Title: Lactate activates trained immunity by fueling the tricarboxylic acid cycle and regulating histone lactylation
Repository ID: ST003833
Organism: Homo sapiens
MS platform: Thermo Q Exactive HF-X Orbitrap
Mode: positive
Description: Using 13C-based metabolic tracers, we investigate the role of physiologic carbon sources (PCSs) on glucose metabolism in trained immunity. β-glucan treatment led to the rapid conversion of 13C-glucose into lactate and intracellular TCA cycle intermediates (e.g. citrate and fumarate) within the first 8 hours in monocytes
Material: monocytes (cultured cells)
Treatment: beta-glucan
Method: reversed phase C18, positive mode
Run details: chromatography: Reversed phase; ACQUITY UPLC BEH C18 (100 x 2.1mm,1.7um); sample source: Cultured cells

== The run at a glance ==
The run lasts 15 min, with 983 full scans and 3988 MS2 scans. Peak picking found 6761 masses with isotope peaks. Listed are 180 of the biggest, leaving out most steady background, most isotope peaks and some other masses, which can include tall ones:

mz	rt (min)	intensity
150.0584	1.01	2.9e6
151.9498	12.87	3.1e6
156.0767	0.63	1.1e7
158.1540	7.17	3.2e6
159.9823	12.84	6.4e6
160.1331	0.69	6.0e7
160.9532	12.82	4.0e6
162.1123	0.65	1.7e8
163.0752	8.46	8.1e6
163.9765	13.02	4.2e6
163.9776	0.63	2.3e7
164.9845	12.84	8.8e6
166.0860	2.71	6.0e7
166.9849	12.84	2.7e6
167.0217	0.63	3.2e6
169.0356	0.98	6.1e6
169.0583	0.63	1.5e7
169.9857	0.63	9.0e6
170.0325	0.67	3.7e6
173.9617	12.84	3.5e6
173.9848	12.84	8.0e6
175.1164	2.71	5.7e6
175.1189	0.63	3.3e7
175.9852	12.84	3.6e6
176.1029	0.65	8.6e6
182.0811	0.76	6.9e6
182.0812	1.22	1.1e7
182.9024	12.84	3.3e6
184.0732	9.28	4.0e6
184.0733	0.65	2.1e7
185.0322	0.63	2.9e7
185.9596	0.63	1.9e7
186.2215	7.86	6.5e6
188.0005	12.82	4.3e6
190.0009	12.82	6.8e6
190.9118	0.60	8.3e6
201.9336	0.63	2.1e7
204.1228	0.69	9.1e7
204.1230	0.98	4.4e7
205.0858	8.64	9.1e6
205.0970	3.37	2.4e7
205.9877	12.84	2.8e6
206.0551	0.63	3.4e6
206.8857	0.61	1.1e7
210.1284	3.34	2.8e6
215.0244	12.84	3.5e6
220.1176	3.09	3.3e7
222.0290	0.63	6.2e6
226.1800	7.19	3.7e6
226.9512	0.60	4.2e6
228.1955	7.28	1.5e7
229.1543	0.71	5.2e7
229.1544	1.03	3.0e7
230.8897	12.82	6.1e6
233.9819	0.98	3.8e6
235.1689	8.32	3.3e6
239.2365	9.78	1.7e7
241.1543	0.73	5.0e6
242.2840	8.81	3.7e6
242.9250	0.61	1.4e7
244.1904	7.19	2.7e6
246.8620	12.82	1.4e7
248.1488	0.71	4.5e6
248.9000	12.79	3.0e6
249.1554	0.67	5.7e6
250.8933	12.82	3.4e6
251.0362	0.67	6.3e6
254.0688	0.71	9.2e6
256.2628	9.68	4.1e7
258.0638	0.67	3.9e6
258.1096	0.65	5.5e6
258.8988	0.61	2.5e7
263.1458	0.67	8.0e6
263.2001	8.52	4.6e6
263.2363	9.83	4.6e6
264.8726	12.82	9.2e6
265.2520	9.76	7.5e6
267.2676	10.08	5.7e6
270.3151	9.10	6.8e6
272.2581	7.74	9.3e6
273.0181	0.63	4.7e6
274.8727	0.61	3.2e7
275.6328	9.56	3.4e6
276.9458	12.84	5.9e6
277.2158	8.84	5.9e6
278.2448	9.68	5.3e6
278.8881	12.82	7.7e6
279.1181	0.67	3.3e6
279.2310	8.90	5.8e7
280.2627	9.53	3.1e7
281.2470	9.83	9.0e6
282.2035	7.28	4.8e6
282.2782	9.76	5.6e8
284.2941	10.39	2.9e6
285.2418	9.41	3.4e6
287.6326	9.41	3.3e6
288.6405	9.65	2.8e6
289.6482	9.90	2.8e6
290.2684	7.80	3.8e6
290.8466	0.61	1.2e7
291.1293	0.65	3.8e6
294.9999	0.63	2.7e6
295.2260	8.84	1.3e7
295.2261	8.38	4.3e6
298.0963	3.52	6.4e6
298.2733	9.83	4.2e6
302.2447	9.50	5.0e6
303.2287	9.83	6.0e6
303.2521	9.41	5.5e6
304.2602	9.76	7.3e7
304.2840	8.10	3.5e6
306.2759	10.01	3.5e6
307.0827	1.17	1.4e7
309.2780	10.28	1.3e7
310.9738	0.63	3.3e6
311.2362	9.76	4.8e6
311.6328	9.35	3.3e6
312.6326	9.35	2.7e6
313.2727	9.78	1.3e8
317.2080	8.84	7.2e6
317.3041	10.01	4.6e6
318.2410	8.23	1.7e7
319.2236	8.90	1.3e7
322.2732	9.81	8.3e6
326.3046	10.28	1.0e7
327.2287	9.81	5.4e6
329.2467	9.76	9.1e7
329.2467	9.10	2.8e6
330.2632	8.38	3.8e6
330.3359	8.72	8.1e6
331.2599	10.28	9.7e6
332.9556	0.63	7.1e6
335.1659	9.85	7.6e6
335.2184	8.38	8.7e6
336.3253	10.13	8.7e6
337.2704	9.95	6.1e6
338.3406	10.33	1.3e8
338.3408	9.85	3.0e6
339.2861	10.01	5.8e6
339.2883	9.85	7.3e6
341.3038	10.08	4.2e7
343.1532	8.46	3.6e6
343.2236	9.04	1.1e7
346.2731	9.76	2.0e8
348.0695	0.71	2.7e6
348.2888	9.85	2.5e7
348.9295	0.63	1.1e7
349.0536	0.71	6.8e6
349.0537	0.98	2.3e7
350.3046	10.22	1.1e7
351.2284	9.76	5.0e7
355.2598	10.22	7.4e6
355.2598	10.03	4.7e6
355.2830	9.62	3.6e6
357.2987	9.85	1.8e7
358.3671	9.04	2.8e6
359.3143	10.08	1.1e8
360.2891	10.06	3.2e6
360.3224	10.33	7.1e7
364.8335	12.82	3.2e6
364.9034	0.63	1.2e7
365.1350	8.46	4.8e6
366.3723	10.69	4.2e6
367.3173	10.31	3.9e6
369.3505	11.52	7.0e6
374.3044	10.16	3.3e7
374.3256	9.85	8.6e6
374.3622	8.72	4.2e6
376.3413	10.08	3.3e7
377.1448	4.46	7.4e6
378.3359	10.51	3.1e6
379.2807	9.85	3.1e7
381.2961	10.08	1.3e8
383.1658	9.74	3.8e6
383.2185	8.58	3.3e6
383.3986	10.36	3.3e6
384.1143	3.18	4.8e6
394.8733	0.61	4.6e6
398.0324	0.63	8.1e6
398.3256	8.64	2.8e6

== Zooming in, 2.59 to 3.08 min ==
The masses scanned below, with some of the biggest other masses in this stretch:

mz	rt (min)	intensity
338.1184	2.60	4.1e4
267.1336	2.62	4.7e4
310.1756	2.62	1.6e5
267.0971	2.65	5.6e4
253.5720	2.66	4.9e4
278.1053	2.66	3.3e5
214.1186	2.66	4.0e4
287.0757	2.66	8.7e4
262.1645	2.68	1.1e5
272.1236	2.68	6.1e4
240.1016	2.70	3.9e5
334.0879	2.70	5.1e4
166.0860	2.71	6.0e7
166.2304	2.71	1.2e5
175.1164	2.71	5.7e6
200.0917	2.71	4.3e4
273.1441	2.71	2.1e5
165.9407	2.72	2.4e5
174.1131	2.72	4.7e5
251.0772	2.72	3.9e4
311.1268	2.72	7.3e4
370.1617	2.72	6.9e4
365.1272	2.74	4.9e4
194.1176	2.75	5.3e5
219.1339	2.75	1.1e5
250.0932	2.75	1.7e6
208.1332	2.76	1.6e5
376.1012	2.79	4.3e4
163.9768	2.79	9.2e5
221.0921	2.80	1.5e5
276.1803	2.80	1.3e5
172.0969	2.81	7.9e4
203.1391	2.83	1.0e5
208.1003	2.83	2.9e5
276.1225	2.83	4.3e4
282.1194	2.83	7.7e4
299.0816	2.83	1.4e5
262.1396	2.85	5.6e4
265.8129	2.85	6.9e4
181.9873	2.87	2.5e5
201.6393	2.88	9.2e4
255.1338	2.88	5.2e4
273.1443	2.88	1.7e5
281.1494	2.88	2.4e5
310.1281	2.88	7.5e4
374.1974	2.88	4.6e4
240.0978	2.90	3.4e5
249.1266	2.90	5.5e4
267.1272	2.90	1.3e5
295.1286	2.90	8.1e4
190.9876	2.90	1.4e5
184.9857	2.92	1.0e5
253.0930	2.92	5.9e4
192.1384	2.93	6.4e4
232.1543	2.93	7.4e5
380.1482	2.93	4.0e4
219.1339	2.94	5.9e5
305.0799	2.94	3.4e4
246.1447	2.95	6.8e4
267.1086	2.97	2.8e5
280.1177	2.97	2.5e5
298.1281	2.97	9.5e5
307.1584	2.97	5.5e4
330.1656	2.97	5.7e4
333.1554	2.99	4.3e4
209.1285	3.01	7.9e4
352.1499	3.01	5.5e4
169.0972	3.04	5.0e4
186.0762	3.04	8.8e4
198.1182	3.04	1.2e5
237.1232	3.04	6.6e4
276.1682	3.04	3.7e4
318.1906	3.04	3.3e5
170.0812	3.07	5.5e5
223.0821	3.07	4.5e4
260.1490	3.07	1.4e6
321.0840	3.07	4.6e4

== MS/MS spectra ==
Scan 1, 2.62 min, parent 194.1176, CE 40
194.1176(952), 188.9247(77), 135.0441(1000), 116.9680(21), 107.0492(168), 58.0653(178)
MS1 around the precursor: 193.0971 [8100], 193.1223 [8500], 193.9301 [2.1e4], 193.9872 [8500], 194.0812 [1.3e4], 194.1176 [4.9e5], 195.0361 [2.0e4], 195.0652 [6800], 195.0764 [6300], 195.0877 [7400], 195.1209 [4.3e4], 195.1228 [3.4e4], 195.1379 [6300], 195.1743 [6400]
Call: Tentatively (4-carboxyphenyl)methyl-trimethylazanium, C[N+](C)(C)Cc1ccc(C(=O)O)cc1 (C11H16NO2, [M]+).
Fragment ions: 194.1176 precursor; 135.0441 C8H7O2+ (C3H9N lost); 107.0492 C7H7O+ (C4H9NO lost); 58.0653 C3H8N+
Ranked candidates for C11H16NO2 [M]+: (4-carboxyphenyl)methyl-trimethylazanium, C[N+](C)(C)Cc1ccc(C(=O)O)cc1: 0.57; (3-carboxyphenyl)methyl-trimethylazanium, C[N+](C)(C)Cc1cccc(C(=O)O)c1: 0.06; other: 0.37

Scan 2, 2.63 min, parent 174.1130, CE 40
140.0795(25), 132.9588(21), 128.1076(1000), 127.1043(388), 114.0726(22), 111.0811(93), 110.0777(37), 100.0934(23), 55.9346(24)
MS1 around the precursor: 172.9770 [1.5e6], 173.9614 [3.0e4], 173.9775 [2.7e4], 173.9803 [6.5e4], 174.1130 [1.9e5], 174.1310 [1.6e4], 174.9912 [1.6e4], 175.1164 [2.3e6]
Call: Mass differences fit CH2O2 to 128.1076. By mass alone: 128.1076 C7H14NO+, 111.0811 C7H11O+. No formula scored well. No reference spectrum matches.

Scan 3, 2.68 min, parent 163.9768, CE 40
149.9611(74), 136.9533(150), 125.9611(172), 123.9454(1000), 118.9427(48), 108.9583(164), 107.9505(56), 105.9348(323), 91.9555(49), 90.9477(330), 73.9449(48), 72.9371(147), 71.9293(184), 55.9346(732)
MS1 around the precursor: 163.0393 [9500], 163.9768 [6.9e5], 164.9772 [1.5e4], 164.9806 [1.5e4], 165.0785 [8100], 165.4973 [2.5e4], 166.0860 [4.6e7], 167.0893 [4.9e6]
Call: Reads as inorganic or metal-containing ion.

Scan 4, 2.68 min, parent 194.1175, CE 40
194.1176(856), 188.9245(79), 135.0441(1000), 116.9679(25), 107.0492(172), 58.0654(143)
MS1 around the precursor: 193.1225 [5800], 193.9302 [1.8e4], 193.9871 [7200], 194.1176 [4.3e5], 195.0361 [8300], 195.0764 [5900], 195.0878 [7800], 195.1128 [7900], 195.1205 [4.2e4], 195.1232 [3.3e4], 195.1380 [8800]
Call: Tentatively (4-carboxyphenyl)methyl-trimethylazanium, C[N+](C)(C)Cc1ccc(C(=O)O)cc1 (C11H16NO2, [M]+).
Fragment ions: 194.1176 precursor; 135.0441 C8H7O2+ (C3H9N lost); 107.0492 C7H7O+ (C4H9NO lost); 58.0654 C3H8N+
Ranked candidates for C11H16NO2 [M]+: (4-carboxyphenyl)methyl-trimethylazanium, C[N+](C)(C)Cc1ccc(C(=O)O)cc1: 0.57; (3-carboxyphenyl)methyl-trimethylazanium, C[N+](C)(C)Cc1cccc(C(=O)O)c1: 0.06; other: 0.37

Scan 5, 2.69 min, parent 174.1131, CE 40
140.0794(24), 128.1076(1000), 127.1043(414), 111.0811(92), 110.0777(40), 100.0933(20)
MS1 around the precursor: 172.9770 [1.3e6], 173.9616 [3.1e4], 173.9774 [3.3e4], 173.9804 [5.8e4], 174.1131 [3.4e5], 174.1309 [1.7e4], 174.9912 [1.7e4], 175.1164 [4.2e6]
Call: Mass differences fit CH2O2 to 128.1076. By mass alone: 128.1076 C7H14NO+, 111.0811 C7H11O+. No formula scored well. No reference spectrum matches.

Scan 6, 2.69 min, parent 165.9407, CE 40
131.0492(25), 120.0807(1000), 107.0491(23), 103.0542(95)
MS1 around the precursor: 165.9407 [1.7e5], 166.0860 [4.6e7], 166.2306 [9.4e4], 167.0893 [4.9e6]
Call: No formula scored well. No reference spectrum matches. The spectrum may be mixed.

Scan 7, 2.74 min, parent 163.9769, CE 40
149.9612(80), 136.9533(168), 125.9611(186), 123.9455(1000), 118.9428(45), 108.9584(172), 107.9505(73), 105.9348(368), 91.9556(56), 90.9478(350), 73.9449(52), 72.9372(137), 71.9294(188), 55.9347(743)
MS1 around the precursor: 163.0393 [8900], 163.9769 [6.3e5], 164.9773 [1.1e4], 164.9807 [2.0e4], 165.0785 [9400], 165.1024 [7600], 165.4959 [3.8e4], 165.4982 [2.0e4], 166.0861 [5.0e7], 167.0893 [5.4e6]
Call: Reads as inorganic or metal-containing ion.

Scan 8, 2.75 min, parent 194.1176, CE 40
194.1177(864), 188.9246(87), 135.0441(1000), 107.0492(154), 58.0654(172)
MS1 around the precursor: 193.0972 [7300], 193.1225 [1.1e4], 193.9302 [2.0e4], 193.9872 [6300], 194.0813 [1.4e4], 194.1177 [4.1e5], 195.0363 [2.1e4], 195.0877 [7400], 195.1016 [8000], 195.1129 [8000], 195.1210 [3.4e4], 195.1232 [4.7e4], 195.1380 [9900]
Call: Tentatively (4-carboxyphenyl)methyl-trimethylazanium, C[N+](C)(C)Cc1ccc(C(=O)O)cc1 (C11H16NO2, [M]+).
Fragment ions: 194.1177 precursor; 135.0441 C8H7O2+ (C3H9N lost); 107.0492 C7H7O+ (C4H9NO lost); 58.0654 C3H8N+
Ranked candidates for C11H16NO2 [M]+: (4-carboxyphenyl)methyl-trimethylazanium, C[N+](C)(C)Cc1ccc(C(=O)O)cc1: 0.57; (3-carboxyphenyl)methyl-trimethylazanium, C[N+](C)(C)Cc1cccc(C(=O)O)c1: 0.06; other: 0.37

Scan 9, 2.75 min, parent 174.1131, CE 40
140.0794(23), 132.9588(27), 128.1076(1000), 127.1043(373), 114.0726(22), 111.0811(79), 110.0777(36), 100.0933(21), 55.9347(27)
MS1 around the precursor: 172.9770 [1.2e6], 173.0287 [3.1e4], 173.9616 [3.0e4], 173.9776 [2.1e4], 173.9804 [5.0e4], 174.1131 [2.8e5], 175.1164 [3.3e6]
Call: Mass differences fit CH2O2 to 128.1076. By mass alone: 128.1076 C7H14NO+, 111.0811 C7H11O+. No formula scored well. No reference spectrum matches.

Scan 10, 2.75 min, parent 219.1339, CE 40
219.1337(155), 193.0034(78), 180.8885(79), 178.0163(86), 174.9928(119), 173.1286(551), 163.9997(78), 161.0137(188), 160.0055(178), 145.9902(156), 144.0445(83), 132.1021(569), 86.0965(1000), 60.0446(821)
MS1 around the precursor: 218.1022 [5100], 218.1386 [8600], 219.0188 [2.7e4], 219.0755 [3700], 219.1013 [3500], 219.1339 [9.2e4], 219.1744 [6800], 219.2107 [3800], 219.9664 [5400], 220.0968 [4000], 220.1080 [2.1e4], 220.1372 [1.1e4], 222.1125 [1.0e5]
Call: [M+H]+ of C9H18N2O4; a weak lead is Serylleucine, CC(C)CC(NC(=O)C(N)CO)C(=O)O or something close to it. Class: Carboxylic acids and derivatives.
Fragment ions: 219.1337 precursor; 173.1286 C8H17N2O2+ (CH2O2 lost); 132.1021 C6H14NO2+ (C3H5NO2 lost); 86.0965 C5H12N+; 60.0446 C2H6NO+

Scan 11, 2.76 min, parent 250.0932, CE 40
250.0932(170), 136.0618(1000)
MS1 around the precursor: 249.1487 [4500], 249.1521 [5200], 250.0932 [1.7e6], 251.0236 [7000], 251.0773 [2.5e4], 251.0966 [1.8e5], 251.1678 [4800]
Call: The ion is C10H12N5O3+.
Fragment ions: 250.0932 precursor; 136.0618 C5H6N5+

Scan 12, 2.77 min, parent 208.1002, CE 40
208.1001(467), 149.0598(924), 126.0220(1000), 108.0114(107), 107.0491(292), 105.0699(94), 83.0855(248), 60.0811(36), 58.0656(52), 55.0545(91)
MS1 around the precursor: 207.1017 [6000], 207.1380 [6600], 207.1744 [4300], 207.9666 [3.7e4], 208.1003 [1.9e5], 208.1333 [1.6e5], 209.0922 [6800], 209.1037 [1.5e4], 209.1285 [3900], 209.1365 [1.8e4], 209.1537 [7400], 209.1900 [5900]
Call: [M+H]+ of C8H17NO3S, probably CHES, O=S(=O)(O)CCNC1CCCCC1. The spectrum may be mixed.
Fragment ions: 208.1001 precursor; 126.0220 C2H8NO3S+ (C6H10 lost); 108.0114 C2H6NO2S+; 107.0491 C7H7O+; 105.0699 C8H9+; 83.0855 C6H11+ (piece *C1CCCCC1); 58.0656 C3H8N+; 55.0545 C4H7+
Ranked candidates for C8H17NO3S [M+H]+: CHES, O=S(=O)(O)CCNC1CCCCC1: 0.74; other: 0.26

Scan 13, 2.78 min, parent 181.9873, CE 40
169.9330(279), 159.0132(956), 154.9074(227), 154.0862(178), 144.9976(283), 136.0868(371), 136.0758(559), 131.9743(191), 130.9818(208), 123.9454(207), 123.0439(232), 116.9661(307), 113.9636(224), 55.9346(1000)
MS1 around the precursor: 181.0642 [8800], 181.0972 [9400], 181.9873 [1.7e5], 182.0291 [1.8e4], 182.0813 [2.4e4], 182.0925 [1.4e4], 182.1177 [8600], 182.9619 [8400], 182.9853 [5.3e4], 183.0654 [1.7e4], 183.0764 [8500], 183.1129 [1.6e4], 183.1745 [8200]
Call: Reads as inorganic or metal-containing ion.

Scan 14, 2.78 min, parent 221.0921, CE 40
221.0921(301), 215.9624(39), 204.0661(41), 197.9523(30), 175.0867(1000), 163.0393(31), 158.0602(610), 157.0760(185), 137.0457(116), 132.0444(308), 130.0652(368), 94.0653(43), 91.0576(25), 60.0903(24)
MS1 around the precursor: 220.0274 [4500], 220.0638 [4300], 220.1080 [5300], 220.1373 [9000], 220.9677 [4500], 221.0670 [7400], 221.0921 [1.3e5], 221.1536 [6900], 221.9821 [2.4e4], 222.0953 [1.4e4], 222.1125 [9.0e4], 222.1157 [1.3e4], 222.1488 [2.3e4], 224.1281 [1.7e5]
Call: Likely formula C11H12N2O3 ([M+H]+, ion C11H13N2O3+). Class: Indoles and derivatives.
Fragment ions: 221.0921 precursor; 204.0661 C11H10NO3+ (NH3 lost); 175.0867 C10H11N2O+ (CH2O2 lost); 158.0602 C10H8NO+ (CH5NO2 lost); 157.0760 C10H9N2+ (CH2O2 + H2O lost); 132.0444 C8H6NO+ (C3H7NO2 lost); 130.0652 C9H8N+ (C2H5NO3 lost); 94.0653 C6H8N+
Ranked candidates for C11H12N2O3 [M+H]+: Oxindolylalanine, NC(CC1C(=O)Nc2ccccc21)C(=O)O: 0.50; O=C(O)C1CC2c3ccccc3NOC2N1: 0.04; 2-(3-amino-2-oxo-3,4-dihydro-1H-quinolin-4-yl)acetic acid, NC1C(=O)Nc2ccccc2C1CC(=O)O: 0.04; O=C(O)C1CC2(O)c3ccccc3NC2N1: 0.03; other: 0.39

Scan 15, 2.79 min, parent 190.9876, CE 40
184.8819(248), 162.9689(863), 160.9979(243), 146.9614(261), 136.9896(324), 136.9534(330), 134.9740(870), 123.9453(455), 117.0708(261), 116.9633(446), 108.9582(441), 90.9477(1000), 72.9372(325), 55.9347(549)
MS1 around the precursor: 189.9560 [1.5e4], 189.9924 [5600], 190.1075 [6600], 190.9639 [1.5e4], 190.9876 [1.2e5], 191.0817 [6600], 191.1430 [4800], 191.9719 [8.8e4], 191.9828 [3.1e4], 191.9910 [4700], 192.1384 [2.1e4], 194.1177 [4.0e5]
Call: Reads as inorganic or metal-containing ion.

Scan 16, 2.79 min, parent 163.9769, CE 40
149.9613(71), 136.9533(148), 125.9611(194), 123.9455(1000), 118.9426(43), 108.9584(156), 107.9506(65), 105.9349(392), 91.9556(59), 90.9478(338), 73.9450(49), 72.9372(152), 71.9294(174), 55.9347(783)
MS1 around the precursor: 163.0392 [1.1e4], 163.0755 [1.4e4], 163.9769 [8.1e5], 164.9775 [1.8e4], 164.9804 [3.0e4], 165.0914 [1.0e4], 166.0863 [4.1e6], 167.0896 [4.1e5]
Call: Reads as inorganic or metal-containing ion.

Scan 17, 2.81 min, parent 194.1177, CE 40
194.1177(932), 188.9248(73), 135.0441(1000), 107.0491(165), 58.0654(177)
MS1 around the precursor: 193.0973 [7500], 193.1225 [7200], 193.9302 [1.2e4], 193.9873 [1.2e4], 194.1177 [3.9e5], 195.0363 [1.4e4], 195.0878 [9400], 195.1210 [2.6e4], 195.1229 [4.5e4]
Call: Tentatively (4-carboxyphenyl)methyl-trimethylazanium, C[N+](C)(C)Cc1ccc(C(=O)O)cc1 (C11H16NO2, [M]+).
Fragment ions: 194.1177 precursor; 135.0441 C8H7O2+ (C3H9N lost); 107.0491 C7H7O+ (C4H9NO lost); 58.0654 C3H8N+
Ranked candidates for C11H16NO2 [M]+: (4-carboxyphenyl)methyl-trimethylazanium, C[N+](C)(C)Cc1ccc(C(=O)O)cc1: 0.57; (3-carboxyphenyl)methyl-trimethylazanium, C[N+](C)(C)Cc1cccc(C(=O)O)c1: 0.06; other: 0.37

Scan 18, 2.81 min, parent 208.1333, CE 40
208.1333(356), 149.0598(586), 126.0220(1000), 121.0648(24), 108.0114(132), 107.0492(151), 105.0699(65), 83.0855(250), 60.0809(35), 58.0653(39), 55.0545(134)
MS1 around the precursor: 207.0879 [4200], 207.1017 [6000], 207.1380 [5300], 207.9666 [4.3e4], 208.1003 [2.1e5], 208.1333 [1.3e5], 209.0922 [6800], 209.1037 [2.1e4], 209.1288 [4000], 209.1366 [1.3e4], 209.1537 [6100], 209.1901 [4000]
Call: Ion formula probably C12H18NO2+. The spectrum may be mixed.

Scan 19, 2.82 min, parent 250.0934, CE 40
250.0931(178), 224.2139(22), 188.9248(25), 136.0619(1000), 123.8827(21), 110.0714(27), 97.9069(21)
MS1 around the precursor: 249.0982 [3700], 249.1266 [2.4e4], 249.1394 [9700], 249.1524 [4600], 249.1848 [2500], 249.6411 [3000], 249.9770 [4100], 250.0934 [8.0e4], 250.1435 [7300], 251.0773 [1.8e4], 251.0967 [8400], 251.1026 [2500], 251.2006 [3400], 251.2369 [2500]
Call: Ion formula probably C10H12N5O3+.
Fragment ions: 250.0931 precursor; 136.0619 C5H6N5+
Ranked candidates for C10H11N5O3 [M+H]+: Nc1ncnc2c1ncn2C1OC(CO)C2OC21: 0.16; 2-(6-aminopurin-9-yl)-5-methylideneoxolane-3,4-diol, C=C1OC(n2cnc3c(N)ncnc32)C(O)C1O: 0.06; 3-(6-aminopurin-9-yl)-2-oxabicyclo[3.1.0]hexane-5,6-diol, Nc1ncnc2c1ncn2C1CC2(O)C(O)C2O1: 0.05; other: 0.73

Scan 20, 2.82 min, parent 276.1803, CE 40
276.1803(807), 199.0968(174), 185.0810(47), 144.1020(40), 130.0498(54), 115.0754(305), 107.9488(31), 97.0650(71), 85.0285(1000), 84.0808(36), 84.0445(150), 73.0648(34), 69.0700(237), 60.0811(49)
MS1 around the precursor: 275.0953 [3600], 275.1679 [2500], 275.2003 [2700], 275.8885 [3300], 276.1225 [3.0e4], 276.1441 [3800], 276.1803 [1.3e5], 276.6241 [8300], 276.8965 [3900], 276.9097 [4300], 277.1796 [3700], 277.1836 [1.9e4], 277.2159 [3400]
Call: [M+H]+ of CAR 6:0;O, C13H25NO5 (rule-based lipid annotation).
Fragment ions: 276.1803 precursor; 199.0968 C10H15O4+; 130.0498 C5H8NO3+; 115.0754 C6H11O2+; 97.0650 C6H9O+; 85.0285 C4H5O2+; 84.0445 C4H6NO+; 69.0700 C5H9+; 60.0811 C3H10N+

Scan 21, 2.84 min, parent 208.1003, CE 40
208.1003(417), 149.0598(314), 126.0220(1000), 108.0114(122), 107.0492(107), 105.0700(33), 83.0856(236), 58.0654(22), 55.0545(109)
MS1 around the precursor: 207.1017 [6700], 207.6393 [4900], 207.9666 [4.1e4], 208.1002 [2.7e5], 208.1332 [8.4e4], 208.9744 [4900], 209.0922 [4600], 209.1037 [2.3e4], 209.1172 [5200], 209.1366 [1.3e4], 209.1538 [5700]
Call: [M+H]+ of C8H17NO3S, probably CHES, O=S(=O)(O)CCNC1CCCCC1.
Fragment ions: 208.1003 precursor; 126.0220 C2H8NO3S+ (C6H10 lost); 108.0114 C2H6NO2S+; 107.0492 C7H7O+; 83.0856 C6H11+ (piece *C1CCCCC1); 55.0545 C4H7+
Ranked candidates for C8H17NO3S [M+H]+: CHES, O=S(=O)(O)CCNC1CCCCC1: 0.75; other: 0.25

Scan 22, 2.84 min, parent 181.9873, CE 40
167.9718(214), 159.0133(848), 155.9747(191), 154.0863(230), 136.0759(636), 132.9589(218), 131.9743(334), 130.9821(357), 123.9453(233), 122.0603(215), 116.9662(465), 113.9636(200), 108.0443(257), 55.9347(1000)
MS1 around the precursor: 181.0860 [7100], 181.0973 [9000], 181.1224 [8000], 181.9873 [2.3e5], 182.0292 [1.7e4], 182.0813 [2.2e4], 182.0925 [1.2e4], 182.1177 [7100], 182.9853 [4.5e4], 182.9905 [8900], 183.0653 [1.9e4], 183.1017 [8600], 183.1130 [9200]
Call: Reads as inorganic or metal-containing ion.

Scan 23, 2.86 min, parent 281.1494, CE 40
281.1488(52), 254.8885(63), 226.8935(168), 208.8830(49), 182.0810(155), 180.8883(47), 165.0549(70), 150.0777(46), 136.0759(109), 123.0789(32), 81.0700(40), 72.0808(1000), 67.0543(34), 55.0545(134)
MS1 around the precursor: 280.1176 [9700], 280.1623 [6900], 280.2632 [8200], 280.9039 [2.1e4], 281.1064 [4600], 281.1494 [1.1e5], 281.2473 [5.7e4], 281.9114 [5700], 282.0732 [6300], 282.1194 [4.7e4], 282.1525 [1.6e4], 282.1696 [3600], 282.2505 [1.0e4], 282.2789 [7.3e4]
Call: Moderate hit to Val-Tyr, CC(C)C(N)C(=O)NC(Cc1ccc(O)cc1)C(=O)O; C14H20N2O4 as [M+H]+. The formula is firmer than the structure. Compound class: Organic acids and derivatives > Carboxylic acids and derivatives.
Fragment ions: 281.1488 precursor; 182.0810 C9H12NO3+ (C5H9NO lost); 165.0549 C9H9O3+; 136.0759 C8H10NO+; 72.0808 C4H10N+; 55.0545 C4H7+

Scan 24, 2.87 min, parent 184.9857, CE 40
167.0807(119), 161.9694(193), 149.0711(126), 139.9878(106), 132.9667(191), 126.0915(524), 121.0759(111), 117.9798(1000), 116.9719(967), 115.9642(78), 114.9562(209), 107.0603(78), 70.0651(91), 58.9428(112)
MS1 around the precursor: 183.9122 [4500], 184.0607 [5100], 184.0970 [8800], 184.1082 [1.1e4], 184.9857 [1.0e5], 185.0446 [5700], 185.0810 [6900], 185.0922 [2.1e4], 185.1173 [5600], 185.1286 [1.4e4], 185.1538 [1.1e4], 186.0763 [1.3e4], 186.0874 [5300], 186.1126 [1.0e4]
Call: Reads as inorganic or metal-containing ion. This scan alone may not settle the call.

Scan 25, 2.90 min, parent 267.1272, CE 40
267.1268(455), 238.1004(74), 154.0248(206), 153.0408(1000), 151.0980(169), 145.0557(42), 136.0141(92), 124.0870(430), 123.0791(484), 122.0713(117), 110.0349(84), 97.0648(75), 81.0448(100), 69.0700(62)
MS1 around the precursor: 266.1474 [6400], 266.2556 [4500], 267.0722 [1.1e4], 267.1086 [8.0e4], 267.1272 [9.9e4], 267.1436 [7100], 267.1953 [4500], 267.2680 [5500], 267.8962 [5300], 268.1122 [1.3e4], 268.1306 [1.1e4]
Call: By mass alone: 110.0349 C4H4N3O+, 97.0648 C6H9O+, 81.0448 C4H5N2+, 69.0700 C5H9+. No formula scored well. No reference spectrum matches. The spectrum may be mixed.

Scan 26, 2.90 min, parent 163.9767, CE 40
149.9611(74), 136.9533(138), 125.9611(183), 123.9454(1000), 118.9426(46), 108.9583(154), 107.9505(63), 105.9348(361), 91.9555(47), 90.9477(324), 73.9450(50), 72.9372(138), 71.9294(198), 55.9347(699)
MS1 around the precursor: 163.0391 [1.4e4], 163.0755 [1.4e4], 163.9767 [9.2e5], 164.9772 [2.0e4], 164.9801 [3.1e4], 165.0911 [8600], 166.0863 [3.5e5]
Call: Reads as inorganic or metal-containing ion.

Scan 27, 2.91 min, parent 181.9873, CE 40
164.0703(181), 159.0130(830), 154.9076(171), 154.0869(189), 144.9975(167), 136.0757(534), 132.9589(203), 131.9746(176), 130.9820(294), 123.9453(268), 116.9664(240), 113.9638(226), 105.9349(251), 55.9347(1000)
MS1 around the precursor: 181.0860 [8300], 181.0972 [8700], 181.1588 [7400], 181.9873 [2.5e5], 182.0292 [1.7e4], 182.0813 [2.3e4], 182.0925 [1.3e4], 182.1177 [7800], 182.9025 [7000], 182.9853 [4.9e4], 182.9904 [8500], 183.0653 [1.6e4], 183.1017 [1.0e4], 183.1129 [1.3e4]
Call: Reads as inorganic or metal-containing ion.

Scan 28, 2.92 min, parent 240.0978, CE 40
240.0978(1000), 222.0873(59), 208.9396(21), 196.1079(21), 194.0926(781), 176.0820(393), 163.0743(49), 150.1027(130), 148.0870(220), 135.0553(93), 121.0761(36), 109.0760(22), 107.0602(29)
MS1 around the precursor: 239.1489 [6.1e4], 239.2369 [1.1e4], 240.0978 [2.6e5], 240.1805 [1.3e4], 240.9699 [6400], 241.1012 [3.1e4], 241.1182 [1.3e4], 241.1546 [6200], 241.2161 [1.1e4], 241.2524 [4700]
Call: Likely formula C10H13N3O4 ([M+H]+, ion C10H14N3O4+). Class: Carboxylic acids and derivatives.
Fragment ions: 240.0978 precursor; 222.0873 C10H12N3O3+ (H2O lost); 194.0926 C9H12N3O2+ (CH2O2 lost); 176.0820 C9H10N3O+ (CH2O2 + H2O lost); 150.1027 C8H12N3+ (C2H2O4 lost); 148.0870 C8H10N3+ (C2H4O4 lost); 135.0553 C7H7N2O+; 121.0761 C7H9N2+

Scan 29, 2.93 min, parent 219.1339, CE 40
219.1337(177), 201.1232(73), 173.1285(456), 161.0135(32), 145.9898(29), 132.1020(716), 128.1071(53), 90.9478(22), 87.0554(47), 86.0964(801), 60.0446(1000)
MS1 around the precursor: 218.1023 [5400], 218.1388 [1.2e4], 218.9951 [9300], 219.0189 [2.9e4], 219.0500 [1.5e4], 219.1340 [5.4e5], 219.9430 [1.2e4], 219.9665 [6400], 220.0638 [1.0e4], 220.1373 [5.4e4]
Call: Level 2: Serylleucine | C9H18N2O4 | [M+H]+ | CC(C)CC(NC(=O)C(N)CO)C(=O)O Regioisomers cannot be ruled out by MS2. (Organic acids and derivatives / Carboxylic acids and derivatives).
Fragment ions: 219.1337 precursor; 201.1232 C9H17N2O3+ (H2O lost); 173.1285 C8H17N2O2+ (CH2O2 lost); 132.1020 C6H14NO2+ (C3H5NO2 lost); 128.1071 C7H14NO+ (C2H5NO3 lost); 87.0554 C3H7N2O+; 86.0964 C5H12N+; 60.0446 C2H6NO+

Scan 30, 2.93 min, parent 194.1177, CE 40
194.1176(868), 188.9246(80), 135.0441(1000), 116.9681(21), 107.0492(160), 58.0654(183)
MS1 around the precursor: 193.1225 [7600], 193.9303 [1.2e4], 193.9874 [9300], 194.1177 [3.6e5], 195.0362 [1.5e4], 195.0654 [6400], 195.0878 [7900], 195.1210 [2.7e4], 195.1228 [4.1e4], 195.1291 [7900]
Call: Tentatively (4-carboxyphenyl)methyl-trimethylazanium, C[N+](C)(C)Cc1ccc(C(=O)O)cc1 (C11H16NO2, [M]+).
Fragment ions: 194.1176 precursor; 135.0441 C8H7O2+ (C3H9N lost); 107.0492 C7H7O+ (C4H9NO lost); 58.0654 C3H8N+
Ranked candidates for C11H16NO2 [M]+: (4-carboxyphenyl)methyl-trimethylazanium, C[N+](C)(C)Cc1ccc(C(=O)O)cc1: 0.57; (3-carboxyphenyl)methyl-trimethylazanium, C[N+](C)(C)Cc1cccc(C(=O)O)c1: 0.06; other: 0.37

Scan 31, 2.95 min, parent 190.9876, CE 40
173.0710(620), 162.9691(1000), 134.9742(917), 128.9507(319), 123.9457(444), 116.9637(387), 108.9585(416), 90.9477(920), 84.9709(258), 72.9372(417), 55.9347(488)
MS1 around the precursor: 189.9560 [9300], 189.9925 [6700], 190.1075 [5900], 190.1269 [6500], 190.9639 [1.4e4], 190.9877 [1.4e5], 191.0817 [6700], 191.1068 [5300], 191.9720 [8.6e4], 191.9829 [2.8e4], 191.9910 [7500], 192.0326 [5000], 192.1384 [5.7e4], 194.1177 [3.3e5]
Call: Reads as inorganic or metal-containing ion.

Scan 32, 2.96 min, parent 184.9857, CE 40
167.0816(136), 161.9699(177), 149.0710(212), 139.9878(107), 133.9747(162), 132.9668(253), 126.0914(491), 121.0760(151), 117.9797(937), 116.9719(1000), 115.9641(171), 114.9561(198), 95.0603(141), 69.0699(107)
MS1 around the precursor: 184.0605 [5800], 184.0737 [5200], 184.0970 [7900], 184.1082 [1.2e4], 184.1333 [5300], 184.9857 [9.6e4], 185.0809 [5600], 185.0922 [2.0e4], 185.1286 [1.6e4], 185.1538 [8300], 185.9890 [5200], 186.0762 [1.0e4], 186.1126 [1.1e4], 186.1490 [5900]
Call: Reads as inorganic or metal-containing ion. This scan alone may not settle the call.

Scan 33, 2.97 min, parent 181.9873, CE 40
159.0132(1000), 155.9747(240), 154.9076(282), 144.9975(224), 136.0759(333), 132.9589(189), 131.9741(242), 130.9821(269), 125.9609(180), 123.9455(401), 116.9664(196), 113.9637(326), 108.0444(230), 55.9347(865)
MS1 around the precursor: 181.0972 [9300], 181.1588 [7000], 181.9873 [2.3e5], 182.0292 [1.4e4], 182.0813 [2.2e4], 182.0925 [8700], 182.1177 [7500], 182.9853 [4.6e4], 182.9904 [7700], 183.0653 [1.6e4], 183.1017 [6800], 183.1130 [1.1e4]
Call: Reads as inorganic or metal-containing ion.

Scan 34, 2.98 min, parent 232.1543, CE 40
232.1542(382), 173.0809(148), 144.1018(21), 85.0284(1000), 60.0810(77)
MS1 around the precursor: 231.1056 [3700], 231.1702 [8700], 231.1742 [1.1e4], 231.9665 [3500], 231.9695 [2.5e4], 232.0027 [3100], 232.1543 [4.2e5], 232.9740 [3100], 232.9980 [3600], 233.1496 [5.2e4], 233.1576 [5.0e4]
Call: Lipid CAR 4:0 (C11H22NO4, [M]+), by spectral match. Compound class: acylcarnitine.
Fragment ions: 232.1542 precursor; 173.0809 C8H13O4+ (C3H9N lost); 144.1018 C7H14NO2+ (C4H8O2 lost); 85.0284 C4H5O2+; 60.0810 C3H10N+

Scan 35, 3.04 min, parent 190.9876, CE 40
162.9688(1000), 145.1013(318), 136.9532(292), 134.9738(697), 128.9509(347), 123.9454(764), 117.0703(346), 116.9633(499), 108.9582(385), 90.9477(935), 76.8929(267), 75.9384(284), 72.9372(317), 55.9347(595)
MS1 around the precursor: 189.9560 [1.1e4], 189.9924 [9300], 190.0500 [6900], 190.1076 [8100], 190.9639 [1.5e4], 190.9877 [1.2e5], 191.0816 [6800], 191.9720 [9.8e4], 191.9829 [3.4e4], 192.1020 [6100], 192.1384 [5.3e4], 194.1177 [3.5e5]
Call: Reads as inorganic or metal-containing ion.

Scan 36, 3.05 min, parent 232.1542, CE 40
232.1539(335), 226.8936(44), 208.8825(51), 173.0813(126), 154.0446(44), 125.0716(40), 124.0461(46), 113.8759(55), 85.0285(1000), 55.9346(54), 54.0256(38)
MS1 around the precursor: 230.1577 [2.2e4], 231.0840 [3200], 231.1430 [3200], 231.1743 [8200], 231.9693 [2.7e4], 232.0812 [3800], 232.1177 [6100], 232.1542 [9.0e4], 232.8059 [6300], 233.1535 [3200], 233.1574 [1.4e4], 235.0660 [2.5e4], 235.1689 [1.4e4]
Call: Ion formula probably C11H22NO4+.
Fragment ions: 232.1539 precursor; 173.0813 C8H13O4+ (C3H9N lost); 85.0285 C4H5O2+

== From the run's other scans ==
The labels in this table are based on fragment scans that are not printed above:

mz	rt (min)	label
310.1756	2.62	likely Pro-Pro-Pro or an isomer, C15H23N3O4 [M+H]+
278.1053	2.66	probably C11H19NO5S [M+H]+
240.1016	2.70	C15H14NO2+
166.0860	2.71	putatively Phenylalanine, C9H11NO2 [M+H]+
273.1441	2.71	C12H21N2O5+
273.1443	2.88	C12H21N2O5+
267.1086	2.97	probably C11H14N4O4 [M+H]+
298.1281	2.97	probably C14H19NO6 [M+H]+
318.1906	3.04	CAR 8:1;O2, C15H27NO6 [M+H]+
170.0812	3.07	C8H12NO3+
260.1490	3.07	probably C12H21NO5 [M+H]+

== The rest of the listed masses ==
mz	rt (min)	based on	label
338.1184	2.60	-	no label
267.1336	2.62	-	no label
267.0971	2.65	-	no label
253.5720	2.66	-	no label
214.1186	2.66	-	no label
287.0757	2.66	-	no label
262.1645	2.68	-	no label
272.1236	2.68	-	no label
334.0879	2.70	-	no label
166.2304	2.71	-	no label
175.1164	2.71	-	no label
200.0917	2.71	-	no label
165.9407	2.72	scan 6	no label
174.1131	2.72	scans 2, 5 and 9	no label
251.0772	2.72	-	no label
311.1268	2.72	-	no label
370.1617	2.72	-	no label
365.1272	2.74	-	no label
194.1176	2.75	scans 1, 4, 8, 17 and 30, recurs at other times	tentatively (4-carboxyphenyl)methyl-trimethylazanium, C11H16NO2 [M]+, usually a lab contaminant (perhaps background, or a peak's tail)
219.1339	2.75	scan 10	tentatively Serylleucine or an isomer, C9H18N2O4 [M+H]+
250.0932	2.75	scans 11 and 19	C10H12N5O3+
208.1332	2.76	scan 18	tentatively C12H18NO2+ (the spectrum may be mixed)
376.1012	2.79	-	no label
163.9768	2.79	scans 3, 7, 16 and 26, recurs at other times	probably an inorganic or metal-containing ion (perhaps background, or a peak's tail)
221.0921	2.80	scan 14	probably C11H12N2O3 [M+H]+
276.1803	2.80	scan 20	CAR 6:0;O, C13H25NO5 [M+H]+
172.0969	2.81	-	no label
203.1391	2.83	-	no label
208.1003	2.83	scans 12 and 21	likely CHES, C8H17NO3S [M+H]+ (the spectrum may be mixed), usually a lab contaminant
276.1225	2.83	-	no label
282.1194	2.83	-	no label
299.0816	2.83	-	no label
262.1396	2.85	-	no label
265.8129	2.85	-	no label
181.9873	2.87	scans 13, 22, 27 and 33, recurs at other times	probably an inorganic or metal-containing ion (perhaps background, or a peak's tail)
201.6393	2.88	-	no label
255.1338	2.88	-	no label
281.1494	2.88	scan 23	tentatively Val-Tyr or an isomer, C14H20N2O4 [M+H]+
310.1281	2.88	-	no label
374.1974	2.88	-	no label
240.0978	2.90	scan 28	probably C10H13N3O4 [M+H]+
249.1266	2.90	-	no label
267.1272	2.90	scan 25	no label
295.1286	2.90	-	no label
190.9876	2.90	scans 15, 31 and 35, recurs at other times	probably an inorganic or metal-containing ion (perhaps background, or a peak's tail)
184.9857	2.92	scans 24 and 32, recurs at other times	probably an inorganic or metal-containing ion (perhaps background, or a peak's tail)
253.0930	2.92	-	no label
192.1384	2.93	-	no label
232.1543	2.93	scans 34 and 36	putatively CAR 4:0, C11H22NO4 [M]+
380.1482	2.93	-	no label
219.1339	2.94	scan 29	putatively Serylleucine or an isomer, C9H18N2O4 [M+H]+
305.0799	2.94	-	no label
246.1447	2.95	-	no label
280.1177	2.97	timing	probably [M+H-H2O]+ of the molecule that gives 298.1281 (C14H19NO6)
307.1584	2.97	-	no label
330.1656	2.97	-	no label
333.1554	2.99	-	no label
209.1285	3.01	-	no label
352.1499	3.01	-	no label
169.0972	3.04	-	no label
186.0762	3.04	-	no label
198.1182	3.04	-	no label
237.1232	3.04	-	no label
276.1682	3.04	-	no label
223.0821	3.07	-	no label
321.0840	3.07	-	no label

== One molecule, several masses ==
- At 2.97 min, 2 masses probably come from one molecule, C14H19NO6: 298.1281 [M+H]+ and 280.1177 [M+H-H2O]+.